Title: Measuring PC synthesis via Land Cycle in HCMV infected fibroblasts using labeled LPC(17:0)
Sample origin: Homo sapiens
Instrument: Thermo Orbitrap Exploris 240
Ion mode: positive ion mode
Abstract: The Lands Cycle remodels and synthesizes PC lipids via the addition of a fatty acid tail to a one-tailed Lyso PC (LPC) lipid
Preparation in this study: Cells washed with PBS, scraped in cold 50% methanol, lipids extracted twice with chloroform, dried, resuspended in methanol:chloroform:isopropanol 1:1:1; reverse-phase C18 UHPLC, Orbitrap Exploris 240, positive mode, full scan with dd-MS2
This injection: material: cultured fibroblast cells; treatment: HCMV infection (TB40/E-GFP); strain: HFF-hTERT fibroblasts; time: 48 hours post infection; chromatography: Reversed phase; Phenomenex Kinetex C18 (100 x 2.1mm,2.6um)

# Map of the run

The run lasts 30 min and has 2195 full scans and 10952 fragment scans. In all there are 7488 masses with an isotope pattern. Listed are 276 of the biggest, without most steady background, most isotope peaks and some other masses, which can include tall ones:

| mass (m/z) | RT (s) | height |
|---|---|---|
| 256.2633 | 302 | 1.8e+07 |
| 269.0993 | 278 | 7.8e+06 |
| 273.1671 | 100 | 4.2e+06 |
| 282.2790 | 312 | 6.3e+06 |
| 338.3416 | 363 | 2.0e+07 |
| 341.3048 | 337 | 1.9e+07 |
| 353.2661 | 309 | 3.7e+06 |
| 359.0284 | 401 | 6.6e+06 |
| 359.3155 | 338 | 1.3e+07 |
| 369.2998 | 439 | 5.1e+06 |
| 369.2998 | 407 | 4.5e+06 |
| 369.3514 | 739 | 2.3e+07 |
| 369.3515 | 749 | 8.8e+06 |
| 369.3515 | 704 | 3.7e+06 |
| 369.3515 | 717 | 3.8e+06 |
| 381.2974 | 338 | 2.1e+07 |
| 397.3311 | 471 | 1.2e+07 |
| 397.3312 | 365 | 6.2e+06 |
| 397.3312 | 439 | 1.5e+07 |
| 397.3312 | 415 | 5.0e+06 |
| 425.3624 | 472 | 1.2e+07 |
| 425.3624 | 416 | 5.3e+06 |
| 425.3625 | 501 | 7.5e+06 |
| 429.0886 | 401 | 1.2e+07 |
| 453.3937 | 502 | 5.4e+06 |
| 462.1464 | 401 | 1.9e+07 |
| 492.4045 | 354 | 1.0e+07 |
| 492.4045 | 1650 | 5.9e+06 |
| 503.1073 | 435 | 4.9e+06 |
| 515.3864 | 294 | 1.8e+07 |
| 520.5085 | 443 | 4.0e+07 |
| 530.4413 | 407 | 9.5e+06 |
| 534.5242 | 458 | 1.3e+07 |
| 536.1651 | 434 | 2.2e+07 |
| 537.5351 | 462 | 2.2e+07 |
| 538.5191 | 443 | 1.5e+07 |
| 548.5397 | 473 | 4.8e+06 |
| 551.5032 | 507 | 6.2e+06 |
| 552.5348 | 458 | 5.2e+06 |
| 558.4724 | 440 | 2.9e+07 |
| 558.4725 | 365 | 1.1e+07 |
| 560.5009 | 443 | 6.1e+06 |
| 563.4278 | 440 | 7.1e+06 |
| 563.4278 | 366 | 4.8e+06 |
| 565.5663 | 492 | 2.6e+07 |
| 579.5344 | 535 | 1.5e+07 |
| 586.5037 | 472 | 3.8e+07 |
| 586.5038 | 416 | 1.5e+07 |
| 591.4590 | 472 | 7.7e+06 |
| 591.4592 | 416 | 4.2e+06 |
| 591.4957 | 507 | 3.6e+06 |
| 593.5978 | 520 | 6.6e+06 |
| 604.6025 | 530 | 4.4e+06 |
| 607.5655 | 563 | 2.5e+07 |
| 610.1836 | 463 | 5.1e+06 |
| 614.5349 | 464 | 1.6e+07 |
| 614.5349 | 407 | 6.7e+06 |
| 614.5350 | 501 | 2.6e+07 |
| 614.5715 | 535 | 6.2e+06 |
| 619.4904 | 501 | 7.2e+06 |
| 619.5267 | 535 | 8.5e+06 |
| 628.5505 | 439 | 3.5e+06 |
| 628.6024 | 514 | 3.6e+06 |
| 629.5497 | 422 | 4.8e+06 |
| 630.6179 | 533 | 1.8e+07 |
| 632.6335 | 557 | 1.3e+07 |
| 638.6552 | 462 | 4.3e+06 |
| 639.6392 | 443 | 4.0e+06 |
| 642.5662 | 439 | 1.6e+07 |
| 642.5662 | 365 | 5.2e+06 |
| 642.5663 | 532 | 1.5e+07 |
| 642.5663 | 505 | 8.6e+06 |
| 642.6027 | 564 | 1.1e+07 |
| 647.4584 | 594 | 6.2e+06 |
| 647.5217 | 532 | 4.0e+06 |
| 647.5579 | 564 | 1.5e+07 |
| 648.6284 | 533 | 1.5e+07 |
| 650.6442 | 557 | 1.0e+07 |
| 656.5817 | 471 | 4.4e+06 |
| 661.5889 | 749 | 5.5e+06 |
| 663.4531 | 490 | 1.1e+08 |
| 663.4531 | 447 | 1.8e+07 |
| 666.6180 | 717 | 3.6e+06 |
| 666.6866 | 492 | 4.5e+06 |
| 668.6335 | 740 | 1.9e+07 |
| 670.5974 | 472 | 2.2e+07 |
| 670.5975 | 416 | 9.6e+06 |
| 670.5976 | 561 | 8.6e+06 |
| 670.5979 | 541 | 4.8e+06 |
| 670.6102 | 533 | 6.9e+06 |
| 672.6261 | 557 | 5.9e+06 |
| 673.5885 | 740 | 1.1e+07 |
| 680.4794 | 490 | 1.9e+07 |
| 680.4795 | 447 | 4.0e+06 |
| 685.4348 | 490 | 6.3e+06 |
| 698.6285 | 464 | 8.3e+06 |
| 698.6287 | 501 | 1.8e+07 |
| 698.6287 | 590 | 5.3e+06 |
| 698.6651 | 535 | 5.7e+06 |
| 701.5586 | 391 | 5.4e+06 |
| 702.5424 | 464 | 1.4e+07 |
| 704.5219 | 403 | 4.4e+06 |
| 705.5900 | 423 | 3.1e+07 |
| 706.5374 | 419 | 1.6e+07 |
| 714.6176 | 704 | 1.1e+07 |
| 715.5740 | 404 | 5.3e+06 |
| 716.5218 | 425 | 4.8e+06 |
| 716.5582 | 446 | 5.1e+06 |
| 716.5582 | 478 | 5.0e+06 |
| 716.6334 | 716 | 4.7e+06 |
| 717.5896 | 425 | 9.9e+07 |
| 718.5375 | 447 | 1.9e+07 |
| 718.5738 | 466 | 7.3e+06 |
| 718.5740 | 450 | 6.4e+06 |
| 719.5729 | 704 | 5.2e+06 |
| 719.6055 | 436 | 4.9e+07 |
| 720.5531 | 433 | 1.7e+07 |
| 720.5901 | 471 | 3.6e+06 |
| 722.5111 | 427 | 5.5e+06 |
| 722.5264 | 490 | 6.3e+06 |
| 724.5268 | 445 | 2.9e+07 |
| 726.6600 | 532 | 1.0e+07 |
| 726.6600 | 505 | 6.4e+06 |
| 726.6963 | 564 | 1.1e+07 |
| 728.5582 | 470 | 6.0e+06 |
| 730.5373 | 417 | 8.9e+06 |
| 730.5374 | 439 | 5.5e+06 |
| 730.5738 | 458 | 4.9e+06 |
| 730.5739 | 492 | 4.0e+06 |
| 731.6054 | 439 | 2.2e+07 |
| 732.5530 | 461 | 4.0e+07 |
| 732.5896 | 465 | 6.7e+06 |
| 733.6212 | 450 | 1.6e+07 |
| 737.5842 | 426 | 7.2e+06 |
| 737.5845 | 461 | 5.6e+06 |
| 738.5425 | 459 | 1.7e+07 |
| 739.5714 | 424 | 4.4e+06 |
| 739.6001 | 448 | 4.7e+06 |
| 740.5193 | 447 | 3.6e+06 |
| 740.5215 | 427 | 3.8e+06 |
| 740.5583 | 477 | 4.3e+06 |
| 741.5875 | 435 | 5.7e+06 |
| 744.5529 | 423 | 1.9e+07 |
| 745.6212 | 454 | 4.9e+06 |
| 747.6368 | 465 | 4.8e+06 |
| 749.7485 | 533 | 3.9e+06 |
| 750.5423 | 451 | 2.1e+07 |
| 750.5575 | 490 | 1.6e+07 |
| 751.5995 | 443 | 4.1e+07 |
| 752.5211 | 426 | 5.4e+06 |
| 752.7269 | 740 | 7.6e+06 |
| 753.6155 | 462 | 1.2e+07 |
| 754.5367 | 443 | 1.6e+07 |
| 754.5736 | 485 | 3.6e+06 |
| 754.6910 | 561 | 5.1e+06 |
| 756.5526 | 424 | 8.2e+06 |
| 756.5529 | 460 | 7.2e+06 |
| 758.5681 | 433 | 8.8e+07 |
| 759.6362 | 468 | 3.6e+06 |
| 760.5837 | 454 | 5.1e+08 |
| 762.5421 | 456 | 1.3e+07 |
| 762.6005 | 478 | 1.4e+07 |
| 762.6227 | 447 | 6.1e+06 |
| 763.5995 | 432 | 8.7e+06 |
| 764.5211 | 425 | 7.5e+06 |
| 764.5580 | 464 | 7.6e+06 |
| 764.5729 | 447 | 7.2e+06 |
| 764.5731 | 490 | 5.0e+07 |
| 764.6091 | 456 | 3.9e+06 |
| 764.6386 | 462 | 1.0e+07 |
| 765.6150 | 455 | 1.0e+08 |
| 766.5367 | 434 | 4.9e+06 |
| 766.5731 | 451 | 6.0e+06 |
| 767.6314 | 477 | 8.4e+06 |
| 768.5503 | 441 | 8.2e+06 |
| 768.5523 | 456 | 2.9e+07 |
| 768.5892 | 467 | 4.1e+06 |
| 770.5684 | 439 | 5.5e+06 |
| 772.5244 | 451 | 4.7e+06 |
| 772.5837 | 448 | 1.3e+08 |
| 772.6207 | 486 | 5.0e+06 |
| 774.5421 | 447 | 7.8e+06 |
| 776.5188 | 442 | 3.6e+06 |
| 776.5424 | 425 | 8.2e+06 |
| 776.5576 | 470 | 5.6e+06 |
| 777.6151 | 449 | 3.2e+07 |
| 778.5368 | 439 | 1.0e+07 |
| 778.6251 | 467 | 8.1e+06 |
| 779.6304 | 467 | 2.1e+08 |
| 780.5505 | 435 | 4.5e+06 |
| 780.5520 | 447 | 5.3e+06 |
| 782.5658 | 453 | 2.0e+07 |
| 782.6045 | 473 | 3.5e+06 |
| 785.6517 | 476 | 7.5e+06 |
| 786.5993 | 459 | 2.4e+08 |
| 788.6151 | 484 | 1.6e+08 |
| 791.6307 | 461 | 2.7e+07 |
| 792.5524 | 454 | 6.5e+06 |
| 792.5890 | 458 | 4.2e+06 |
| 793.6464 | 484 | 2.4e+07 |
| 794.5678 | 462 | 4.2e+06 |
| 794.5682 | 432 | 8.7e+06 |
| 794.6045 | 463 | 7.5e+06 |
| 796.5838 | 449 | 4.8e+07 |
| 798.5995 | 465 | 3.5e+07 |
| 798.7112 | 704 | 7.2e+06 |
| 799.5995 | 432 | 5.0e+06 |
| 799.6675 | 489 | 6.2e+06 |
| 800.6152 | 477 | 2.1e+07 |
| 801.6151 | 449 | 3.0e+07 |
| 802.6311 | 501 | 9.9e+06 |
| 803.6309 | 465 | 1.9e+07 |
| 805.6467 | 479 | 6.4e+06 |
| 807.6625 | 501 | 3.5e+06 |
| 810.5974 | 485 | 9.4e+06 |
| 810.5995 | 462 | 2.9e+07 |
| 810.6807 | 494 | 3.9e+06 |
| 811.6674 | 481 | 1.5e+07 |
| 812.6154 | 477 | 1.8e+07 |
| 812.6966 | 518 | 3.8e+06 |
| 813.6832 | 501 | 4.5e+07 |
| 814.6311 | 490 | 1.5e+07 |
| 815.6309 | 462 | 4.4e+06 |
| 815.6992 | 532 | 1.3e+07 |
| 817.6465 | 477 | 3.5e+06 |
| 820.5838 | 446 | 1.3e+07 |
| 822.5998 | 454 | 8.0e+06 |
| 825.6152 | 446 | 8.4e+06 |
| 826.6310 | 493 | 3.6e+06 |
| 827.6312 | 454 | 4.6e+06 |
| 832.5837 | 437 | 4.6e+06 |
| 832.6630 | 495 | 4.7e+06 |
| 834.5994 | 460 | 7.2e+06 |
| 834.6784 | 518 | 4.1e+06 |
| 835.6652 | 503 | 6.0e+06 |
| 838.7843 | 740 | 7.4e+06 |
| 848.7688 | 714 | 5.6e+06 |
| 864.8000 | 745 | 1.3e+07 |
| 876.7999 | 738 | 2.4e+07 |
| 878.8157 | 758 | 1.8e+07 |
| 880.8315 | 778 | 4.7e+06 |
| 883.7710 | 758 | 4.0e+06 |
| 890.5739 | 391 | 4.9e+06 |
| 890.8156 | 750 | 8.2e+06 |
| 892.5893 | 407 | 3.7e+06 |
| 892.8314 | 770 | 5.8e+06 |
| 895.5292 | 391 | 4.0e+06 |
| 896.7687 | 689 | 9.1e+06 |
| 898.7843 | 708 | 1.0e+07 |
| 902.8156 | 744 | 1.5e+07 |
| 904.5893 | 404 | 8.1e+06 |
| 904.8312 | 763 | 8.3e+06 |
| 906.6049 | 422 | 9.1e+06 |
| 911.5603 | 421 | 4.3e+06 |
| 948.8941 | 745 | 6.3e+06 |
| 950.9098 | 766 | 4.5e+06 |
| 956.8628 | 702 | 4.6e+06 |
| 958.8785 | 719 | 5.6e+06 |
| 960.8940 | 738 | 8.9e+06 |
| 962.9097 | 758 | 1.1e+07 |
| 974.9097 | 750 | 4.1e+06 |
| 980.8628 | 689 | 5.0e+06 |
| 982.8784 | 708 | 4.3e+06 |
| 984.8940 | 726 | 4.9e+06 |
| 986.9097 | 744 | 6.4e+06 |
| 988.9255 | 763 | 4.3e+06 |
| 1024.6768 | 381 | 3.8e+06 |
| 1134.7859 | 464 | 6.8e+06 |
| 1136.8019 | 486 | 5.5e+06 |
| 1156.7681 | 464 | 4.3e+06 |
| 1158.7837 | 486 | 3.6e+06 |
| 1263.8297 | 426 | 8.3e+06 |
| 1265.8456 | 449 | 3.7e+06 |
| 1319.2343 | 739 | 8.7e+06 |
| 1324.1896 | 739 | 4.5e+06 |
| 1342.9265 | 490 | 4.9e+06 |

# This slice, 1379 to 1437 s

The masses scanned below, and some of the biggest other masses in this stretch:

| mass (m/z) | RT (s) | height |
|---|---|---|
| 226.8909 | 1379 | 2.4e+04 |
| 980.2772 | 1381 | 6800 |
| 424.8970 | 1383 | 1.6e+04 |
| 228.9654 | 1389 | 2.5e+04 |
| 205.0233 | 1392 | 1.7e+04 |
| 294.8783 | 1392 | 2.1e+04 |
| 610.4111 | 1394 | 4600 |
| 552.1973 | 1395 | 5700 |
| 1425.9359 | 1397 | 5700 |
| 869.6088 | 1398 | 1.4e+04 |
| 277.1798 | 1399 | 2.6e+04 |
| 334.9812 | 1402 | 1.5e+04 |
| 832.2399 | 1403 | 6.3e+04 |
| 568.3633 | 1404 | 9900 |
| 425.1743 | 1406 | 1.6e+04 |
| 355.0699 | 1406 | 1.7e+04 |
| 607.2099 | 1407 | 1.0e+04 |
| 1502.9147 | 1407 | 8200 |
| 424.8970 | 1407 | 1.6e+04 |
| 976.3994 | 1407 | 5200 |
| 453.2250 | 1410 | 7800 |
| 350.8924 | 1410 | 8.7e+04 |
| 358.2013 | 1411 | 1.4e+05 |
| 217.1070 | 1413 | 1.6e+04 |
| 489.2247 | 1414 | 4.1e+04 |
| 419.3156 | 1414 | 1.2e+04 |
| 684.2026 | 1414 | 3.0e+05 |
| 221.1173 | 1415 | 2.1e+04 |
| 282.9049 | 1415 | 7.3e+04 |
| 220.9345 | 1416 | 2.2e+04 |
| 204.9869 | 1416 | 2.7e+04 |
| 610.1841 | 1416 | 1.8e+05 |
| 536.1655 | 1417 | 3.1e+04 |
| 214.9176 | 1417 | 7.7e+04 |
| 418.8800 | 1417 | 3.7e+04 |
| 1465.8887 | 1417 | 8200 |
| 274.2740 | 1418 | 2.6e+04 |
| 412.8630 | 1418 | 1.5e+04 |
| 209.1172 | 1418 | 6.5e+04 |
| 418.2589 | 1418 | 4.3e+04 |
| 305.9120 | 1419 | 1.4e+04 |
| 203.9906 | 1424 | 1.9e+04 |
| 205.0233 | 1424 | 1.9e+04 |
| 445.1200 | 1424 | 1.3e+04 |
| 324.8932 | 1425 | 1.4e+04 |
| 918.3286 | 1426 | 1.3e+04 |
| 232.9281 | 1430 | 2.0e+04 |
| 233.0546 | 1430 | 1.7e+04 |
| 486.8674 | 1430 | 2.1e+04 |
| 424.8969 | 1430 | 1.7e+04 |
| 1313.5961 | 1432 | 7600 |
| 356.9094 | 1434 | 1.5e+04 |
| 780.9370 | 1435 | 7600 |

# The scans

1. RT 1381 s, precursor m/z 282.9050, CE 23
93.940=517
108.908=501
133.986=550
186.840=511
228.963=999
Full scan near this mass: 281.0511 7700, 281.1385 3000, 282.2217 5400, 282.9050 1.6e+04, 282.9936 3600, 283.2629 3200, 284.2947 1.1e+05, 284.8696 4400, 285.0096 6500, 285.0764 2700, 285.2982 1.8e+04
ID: Likely inorganic or metal-containing ion. Estimated probability 0.65.

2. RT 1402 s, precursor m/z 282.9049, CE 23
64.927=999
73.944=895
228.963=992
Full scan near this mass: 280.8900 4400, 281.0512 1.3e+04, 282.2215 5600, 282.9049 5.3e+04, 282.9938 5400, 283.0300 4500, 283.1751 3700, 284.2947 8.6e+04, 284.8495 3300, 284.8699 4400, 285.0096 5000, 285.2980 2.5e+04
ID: Likely inorganic or metal-containing ion. A better scan would help confirm this. Estimated probability 0.78.

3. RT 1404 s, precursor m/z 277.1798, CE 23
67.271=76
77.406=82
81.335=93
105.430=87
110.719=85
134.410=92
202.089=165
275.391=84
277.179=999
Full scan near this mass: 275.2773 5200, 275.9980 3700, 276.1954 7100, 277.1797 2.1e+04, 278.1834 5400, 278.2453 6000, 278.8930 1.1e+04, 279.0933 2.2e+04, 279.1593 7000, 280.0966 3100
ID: Best ion formula, uncertain: C17H25O3+. A better scan would help confirm this.

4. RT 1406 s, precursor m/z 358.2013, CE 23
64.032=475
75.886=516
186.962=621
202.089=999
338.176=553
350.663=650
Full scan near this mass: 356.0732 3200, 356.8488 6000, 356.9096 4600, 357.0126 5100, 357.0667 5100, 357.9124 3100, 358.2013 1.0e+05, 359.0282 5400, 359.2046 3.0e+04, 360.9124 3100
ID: Best ion formula, uncertain: C21H28NO4+. A better scan would help confirm this. Some main peaks are unassigned, so the spectrum may be mixed.

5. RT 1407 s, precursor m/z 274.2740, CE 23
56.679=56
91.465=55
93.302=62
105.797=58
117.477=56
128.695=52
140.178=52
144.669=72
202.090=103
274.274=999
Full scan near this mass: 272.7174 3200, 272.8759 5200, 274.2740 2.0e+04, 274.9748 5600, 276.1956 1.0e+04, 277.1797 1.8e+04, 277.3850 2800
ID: Best ion formula, uncertain: C16H36NO2+. A better scan would help confirm this.

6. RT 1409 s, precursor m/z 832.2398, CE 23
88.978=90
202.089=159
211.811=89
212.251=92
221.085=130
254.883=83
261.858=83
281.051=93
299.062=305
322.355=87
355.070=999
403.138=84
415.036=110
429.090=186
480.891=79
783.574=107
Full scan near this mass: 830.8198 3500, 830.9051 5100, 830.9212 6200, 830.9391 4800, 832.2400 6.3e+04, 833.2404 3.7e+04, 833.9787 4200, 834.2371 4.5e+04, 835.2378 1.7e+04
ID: Likely siloxane background ion. A better scan would help confirm this. Estimated probability 0.93.

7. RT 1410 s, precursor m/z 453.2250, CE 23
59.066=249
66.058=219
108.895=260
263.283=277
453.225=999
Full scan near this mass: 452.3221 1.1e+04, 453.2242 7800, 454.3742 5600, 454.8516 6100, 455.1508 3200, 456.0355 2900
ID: Best ion formula, uncertain: C25H34NaO6+. A better scan would help confirm this. Some main peaks are unassigned, so the spectrum may be mixed.

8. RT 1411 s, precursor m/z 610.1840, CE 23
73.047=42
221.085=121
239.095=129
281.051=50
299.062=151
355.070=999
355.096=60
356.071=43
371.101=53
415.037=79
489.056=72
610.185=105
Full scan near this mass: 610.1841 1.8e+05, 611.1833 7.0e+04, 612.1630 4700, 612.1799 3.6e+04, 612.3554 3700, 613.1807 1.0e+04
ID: Likely siloxane background ion. Estimated probability 0.95.

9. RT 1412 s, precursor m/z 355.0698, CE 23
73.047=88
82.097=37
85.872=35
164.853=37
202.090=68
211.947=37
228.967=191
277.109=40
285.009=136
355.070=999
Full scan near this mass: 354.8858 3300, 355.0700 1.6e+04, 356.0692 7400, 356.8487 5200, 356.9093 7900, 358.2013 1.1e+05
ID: Likely siloxane background ion. A better scan would help confirm this. Estimated probability 0.93.

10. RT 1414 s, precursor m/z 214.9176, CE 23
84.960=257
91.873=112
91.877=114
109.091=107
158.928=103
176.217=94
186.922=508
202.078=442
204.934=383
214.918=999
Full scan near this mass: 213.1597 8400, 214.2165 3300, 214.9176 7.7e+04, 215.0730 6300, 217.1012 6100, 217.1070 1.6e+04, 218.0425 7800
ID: Likely inorganic or metal-containing ion. A better scan would help confirm this. Estimated probability 0.78.

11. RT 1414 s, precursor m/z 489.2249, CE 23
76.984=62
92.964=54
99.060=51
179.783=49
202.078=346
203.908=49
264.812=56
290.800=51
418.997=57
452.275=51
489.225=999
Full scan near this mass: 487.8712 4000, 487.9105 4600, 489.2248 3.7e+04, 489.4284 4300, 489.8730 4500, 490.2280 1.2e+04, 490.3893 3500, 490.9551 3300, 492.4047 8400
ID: Ranked ion formulas (unconfirmed): C28H35F2O3S+, score 0.10.

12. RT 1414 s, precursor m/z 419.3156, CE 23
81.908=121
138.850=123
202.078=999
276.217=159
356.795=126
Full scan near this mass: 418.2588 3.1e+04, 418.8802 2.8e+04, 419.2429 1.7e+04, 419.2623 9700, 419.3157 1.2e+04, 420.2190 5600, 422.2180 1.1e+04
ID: Best ion formula, uncertain: C26H43O4+. The spectrum may be mixed.

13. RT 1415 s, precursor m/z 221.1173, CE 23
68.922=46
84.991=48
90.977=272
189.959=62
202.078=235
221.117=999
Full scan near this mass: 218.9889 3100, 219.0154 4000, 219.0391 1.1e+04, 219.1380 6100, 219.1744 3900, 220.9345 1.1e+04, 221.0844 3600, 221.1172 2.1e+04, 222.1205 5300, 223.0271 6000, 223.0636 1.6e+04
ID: Best ion formula, uncertain: C13H17O3+. Possibly formed in the source.

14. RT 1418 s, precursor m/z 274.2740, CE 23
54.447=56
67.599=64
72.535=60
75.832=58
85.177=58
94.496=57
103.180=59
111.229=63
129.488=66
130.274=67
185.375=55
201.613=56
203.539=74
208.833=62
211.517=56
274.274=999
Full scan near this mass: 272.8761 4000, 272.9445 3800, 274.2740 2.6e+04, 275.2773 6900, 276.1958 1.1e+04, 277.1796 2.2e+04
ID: Best ion formula, uncertain: C16H36NO2+. A better scan would help confirm this.

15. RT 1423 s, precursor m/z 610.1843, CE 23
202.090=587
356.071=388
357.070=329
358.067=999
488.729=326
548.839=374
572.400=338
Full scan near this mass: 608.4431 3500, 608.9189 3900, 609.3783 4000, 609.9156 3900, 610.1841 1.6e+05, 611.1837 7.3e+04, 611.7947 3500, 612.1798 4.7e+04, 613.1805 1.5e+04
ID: Likely siloxane background ion. A better scan would help confirm this. Estimated probability 0.93.

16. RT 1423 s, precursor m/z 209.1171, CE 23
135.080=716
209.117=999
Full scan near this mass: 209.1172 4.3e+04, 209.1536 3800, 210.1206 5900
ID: Ion formula C12H17O3+; adduct and structure open. Estimated probability 0.99.
Fragment ions: 135.080 = C9H11O+; 209.117 = C12H17O3+ precursor

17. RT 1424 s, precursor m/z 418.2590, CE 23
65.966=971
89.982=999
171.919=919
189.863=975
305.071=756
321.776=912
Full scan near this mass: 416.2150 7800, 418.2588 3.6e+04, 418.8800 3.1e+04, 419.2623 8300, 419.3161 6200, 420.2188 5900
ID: Best ion formula, uncertain: C24H36NO5+. A better scan would help confirm this. Some main peaks are unassigned, so the spectrum may be mixed.

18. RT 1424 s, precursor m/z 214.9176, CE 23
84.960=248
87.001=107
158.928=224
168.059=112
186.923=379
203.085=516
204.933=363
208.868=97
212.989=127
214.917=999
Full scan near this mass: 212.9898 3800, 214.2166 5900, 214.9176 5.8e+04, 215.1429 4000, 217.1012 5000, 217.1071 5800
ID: Likely inorganic or metal-containing ion. Estimated probability 0.80.

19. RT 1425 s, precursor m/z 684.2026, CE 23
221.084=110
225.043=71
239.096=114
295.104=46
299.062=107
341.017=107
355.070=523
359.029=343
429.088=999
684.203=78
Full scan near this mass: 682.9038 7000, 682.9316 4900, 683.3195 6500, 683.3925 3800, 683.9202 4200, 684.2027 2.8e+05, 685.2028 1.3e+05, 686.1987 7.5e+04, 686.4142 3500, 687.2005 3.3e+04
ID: Likely siloxane background ion. Estimated probability 0.95.

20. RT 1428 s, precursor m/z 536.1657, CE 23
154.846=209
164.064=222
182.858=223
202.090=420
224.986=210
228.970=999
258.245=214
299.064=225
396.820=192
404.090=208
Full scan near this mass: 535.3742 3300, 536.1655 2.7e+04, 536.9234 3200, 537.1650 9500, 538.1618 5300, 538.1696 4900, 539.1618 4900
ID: Likely siloxane background ion. A better scan would help confirm this. Estimated probability 0.93.

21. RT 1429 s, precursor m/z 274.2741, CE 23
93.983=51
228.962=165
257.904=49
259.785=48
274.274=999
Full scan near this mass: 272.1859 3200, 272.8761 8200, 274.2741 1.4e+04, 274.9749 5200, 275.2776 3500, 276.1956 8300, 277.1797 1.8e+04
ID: Best ion formula, uncertain: C16H36NO2+.

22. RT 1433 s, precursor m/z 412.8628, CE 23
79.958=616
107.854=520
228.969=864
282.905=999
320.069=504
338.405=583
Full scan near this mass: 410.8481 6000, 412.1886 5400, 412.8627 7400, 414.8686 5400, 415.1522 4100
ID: Likely inorganic or metal-containing ion. Estimated probability 0.65.

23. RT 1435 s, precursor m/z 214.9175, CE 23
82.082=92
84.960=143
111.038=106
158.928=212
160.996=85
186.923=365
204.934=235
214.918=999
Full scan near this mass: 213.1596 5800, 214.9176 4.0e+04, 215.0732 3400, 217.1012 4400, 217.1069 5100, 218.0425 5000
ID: Likely inorganic or metal-containing ion. Estimated probability 0.80.

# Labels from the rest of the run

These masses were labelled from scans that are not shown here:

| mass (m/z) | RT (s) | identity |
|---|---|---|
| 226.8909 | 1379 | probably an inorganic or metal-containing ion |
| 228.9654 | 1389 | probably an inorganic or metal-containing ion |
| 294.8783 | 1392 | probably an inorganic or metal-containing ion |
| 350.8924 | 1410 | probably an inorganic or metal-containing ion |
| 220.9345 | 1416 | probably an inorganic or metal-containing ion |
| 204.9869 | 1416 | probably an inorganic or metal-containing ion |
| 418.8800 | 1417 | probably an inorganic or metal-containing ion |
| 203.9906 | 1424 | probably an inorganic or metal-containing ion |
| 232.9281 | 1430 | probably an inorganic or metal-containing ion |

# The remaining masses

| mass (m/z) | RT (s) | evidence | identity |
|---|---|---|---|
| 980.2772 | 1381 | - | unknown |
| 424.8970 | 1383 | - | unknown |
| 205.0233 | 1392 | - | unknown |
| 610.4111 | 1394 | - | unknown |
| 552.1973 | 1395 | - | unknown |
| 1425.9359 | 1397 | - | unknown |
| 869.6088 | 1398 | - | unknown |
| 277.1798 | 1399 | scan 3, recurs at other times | tentatively C17H25O3+ (perhaps background, or a peak's tail) |
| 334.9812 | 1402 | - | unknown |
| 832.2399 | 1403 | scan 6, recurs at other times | probably a siloxane background ion (perhaps background, or a peak's tail) |
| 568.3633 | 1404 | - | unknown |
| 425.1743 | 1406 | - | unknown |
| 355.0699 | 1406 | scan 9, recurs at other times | probably a siloxane background ion (perhaps background, or a peak's tail) |
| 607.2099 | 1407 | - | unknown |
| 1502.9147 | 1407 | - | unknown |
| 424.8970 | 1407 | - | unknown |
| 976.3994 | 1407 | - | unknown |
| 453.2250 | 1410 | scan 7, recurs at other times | tentatively C25H34NaO6+ (the spectrum may be mixed) (perhaps background, or a peak's tail) |
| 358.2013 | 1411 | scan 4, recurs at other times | tentatively C21H28NO4+ (the spectrum may be mixed) (perhaps background, or a peak's tail) |
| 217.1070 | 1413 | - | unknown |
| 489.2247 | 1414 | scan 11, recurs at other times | unknown (perhaps background, or a peak's tail) |
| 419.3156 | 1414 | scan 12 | tentatively C26H43O4+ (the spectrum may be mixed) |
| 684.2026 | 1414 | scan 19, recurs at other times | probably a siloxane background ion (perhaps background, or a peak's tail) |
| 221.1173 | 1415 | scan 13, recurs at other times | tentatively C13H17O3+ (perhaps background, or a peak's tail) |
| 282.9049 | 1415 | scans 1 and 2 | probably an inorganic or metal-containing ion |
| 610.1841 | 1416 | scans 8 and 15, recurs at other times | probably a siloxane background ion (perhaps background, or a peak's tail) |
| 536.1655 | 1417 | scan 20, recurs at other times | probably a siloxane background ion (perhaps background, or a peak's tail) |
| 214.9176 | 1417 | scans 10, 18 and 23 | probably an inorganic or metal-containing ion |
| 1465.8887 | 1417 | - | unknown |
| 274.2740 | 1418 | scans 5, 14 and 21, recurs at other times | tentatively C16H36NO2+ (perhaps background, or a peak's tail) |
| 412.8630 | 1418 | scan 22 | probably an inorganic or metal-containing ion |
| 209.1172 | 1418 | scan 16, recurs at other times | C12H17O3+ (perhaps background, or a peak's tail) |
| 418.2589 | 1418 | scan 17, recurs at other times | tentatively C24H36NO5+ (the spectrum may be mixed) (perhaps background, or a peak's tail) |
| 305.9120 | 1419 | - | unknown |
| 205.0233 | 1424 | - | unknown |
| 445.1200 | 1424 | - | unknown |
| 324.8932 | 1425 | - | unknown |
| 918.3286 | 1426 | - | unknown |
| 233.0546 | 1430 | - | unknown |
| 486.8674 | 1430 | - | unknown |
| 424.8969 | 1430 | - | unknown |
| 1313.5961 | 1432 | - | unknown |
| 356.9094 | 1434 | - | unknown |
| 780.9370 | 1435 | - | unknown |